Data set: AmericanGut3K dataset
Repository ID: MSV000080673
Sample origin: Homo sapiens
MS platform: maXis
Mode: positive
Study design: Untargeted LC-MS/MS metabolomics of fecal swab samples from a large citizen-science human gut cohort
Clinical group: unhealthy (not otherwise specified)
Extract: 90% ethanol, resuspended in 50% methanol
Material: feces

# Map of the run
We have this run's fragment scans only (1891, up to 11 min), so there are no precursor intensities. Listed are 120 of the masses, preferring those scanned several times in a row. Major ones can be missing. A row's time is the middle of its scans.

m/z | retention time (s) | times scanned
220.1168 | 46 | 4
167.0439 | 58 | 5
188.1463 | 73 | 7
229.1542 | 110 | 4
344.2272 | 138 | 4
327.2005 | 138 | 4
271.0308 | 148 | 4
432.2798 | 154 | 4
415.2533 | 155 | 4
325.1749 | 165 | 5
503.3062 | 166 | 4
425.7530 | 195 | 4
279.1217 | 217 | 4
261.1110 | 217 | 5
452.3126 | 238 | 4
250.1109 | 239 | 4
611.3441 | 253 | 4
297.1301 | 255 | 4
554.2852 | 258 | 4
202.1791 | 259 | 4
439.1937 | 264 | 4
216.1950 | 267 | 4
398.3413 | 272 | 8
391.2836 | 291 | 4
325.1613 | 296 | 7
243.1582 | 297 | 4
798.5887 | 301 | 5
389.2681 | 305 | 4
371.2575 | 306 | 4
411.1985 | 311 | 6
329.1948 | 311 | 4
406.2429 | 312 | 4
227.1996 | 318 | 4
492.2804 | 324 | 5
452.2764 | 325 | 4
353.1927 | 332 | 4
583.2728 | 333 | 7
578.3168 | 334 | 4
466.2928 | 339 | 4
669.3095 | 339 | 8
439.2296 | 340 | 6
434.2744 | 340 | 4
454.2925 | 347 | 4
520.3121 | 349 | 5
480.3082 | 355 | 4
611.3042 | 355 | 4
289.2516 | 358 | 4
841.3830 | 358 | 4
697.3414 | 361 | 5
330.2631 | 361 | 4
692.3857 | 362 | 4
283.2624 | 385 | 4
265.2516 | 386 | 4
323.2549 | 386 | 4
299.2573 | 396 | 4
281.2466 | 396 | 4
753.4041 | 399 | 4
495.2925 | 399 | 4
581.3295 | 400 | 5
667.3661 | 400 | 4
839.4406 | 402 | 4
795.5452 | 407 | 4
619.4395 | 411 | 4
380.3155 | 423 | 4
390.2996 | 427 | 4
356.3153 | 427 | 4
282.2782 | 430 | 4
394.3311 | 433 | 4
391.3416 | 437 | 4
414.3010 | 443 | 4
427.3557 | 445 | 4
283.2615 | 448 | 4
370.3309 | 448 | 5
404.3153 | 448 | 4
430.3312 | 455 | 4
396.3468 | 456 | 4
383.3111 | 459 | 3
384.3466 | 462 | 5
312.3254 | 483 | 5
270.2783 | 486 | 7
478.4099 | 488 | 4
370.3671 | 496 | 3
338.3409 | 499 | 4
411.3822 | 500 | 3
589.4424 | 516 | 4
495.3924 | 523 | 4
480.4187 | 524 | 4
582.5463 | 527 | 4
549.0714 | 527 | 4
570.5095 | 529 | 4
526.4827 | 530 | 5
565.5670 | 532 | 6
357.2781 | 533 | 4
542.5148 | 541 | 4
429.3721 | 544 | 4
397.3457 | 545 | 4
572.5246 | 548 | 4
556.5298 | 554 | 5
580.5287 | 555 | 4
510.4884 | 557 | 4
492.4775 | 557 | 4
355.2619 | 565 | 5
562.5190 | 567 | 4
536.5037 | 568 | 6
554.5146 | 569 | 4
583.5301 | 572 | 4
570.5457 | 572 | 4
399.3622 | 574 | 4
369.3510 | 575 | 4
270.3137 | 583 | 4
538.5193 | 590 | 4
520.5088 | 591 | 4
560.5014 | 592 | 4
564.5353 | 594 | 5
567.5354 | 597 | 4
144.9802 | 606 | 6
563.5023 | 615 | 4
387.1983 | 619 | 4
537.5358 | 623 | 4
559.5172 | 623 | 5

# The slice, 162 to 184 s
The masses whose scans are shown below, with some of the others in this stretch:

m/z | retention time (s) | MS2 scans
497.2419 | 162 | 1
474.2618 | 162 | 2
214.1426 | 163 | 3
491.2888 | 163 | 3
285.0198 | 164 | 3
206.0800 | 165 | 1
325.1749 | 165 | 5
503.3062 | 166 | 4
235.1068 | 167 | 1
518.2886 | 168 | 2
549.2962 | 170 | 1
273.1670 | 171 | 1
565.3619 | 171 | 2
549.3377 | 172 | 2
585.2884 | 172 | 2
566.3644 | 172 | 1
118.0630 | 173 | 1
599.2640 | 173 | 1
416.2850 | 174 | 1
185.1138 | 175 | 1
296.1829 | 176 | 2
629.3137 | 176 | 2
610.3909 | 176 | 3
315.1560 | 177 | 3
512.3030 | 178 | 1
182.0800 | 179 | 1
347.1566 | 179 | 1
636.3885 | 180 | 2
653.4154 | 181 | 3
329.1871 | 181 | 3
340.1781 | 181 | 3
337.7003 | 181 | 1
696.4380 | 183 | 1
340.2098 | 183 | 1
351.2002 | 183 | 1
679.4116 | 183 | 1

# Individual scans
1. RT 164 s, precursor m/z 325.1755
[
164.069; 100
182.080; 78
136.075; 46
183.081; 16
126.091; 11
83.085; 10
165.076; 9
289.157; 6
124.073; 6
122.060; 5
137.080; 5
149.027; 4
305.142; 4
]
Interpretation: Ion C16H25N2O5+, likely [M+H]+ of C16H24N2O5; structure open. This scan alone may not settle the call.

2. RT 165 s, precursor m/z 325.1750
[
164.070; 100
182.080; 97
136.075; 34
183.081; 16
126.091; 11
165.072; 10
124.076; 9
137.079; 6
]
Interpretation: Ion formula C16H25N2O5+; adduct and structure open. This scan alone may not settle the call.

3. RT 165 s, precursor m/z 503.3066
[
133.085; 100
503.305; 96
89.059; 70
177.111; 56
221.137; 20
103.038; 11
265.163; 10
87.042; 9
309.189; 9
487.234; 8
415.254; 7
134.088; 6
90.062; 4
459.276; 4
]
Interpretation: Formula C22H46O12, ion [M+H]+. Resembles undecaethylene glycol (OCCOCCOCCOCCOCCOCCOCCOCCOCCOCCOCCO) but not peak for peak; possibly an isomer.

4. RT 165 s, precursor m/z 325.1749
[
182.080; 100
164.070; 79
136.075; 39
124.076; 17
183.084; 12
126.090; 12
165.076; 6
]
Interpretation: Ion formula C16H25N2O5+; adduct and structure open. This scan alone may not settle the call.

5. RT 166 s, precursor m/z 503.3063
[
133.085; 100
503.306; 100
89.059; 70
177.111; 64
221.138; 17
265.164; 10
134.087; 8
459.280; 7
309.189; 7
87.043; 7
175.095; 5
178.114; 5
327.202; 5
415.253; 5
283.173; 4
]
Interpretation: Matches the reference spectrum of undecaethylene glycol. Formula C22H46O12, ion [M+H]+, structure OCCOCCOCCOCCOCCOCCOCCOCCOCCOCCOCCO. Class: Organic oxygen compounds / Organooxygen compounds.

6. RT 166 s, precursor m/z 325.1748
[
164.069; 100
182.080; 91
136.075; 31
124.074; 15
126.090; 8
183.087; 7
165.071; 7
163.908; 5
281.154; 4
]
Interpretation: Ion formula C16H25N2O5+; adduct and structure open. This scan alone may not settle the call.

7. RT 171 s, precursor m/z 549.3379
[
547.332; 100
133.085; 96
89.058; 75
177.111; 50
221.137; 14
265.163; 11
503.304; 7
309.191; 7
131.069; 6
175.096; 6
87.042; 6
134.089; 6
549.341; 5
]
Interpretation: By mass alone: 131.069 C6H11O3+, 89.058 C4H9O2+. No formula scored well. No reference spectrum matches.

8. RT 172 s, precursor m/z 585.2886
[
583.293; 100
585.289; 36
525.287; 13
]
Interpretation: Tentative composition C24H50KO13+. This scan alone may not settle the call. Some main peaks are unassigned, so the spectrum may be mixed.

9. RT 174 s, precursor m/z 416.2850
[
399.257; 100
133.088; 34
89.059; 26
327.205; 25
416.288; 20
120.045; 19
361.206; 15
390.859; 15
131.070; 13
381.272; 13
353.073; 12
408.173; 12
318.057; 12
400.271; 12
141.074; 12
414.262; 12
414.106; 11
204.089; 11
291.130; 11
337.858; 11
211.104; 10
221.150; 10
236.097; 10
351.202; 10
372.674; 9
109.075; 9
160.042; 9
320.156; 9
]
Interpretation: Losses from the precursor: NH3 to 399.257. Tentative composition C18H42NO9+. This scan alone may not settle the call.

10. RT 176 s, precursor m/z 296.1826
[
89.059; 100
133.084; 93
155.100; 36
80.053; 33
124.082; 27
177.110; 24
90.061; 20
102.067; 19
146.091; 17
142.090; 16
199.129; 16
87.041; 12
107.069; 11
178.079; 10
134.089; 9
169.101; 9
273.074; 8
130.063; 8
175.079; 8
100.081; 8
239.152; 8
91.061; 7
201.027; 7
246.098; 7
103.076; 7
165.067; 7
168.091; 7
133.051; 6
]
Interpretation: By mass alone: 146.091 C5H12N3O2+, 107.069 C4H11O3+, 89.059 C4H9O2+. No formula scored well. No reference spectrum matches.

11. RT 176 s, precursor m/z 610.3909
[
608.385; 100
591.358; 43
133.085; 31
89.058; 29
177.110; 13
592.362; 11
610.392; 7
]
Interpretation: By mass alone: 133.085 C6H13O3+, 89.058 C4H9O2+. No formula scored well. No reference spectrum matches.

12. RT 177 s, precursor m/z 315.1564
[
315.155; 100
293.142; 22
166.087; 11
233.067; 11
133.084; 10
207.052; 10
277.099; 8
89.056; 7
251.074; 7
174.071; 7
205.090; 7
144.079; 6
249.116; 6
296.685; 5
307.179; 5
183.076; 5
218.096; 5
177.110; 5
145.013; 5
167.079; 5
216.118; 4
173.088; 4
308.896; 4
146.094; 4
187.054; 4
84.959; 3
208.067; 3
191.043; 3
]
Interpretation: Tentative composition C19H23O4+. This scan alone may not settle the call.

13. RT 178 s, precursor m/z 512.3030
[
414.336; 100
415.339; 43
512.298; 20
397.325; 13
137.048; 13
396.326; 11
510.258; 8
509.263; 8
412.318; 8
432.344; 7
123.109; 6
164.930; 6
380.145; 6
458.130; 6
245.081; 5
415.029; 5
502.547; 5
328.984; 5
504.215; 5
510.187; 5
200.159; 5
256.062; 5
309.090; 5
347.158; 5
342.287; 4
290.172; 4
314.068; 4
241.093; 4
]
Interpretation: Tentative composition C27H46NO6S+.

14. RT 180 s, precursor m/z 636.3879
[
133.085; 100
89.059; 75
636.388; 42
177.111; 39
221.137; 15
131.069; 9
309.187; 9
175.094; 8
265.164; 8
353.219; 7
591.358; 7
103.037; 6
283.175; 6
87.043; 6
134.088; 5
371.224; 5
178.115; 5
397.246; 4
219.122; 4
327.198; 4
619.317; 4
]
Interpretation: By mass alone: 103.037 C4H7O3+, 89.059 C4H9O2+, 87.043 C4H7O2+. No formula scored well. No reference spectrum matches.

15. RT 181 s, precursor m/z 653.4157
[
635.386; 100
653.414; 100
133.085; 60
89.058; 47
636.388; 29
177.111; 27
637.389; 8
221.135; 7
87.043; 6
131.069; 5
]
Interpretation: By mass alone: 89.058 C4H9O2+, 87.043 C4H7O2+. No formula scored well. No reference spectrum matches.

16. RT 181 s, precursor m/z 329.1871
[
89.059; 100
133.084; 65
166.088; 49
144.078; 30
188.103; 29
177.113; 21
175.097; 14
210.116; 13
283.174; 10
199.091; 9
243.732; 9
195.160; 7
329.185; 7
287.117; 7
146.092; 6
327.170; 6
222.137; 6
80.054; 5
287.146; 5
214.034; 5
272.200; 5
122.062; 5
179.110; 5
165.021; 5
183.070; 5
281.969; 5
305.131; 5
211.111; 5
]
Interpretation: Tentative composition C19H25N2O3+. This scan alone may not settle the call.

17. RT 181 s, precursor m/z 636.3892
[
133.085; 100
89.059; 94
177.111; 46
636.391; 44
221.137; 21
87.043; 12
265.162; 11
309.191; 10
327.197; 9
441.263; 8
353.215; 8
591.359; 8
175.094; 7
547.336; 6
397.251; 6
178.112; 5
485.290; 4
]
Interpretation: By mass alone: 133.085 C6H13O3+, 89.059 C4H9O2+, 87.043 C4H7O2+. No formula scored well. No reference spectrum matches.

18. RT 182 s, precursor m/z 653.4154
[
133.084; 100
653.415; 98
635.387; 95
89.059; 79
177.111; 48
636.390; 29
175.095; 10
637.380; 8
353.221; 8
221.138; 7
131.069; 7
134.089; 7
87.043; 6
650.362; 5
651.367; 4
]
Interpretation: By mass alone: 89.059 C4H9O2+, 87.043 C4H7O2+. No formula scored well. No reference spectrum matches.

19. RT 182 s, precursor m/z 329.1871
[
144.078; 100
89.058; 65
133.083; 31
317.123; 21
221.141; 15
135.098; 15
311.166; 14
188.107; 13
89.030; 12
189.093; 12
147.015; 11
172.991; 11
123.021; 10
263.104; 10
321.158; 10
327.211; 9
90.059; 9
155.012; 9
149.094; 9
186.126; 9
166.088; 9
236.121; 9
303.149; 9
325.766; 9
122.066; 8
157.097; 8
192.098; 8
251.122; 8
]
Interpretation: Tentative composition C19H25N2O3+. This scan alone may not settle the call. Some main peaks are unassigned, so the spectrum may be mixed.

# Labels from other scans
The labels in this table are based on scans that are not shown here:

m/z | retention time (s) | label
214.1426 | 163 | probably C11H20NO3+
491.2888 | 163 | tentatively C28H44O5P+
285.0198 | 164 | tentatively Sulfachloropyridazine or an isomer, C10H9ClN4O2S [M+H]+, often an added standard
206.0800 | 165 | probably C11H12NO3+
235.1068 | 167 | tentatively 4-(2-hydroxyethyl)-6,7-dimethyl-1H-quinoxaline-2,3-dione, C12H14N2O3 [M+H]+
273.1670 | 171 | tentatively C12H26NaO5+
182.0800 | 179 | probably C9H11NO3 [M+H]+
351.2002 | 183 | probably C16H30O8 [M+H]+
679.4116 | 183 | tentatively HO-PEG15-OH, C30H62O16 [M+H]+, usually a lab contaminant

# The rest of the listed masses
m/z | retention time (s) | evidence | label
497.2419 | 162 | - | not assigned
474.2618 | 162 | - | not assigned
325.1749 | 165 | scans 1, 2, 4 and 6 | probably C16H24N2O5 [M+H]+
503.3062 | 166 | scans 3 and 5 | putatively undecaethylene glycol, C22H46O12 [M+H]+, usually a lab contaminant
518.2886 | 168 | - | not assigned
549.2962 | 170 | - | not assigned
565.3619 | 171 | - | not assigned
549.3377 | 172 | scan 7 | not assigned
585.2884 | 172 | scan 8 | tentatively C24H50KO13+ (the spectrum may be mixed)
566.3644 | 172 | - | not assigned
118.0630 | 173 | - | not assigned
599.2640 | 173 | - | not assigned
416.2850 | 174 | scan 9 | tentatively C18H42NO9+
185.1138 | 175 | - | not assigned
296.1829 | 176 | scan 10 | not assigned
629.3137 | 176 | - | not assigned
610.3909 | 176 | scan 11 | not assigned
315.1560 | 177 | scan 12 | tentatively C19H23O4+
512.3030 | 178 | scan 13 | tentatively C27H46NO6S+
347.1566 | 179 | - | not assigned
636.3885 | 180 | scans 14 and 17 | not assigned
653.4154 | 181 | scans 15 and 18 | not assigned
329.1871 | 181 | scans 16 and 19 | tentatively C19H25N2O3+
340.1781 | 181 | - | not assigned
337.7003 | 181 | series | probably a PEG-type polymer or detergent, one of a series with steps of C2H4O
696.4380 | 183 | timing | probably [M+NH4]+ of the molecule that gives 679.4116 (tentatively HO-PEG15-OH), usually a lab contaminant
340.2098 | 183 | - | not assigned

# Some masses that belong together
- At 183 s, 2 masses probably come from one molecule, tentatively HO-PEG15-OH (C30H62O16), usually a lab contaminant: 679.4116 [M+H]+ and 696.4380 [M+NH4]+.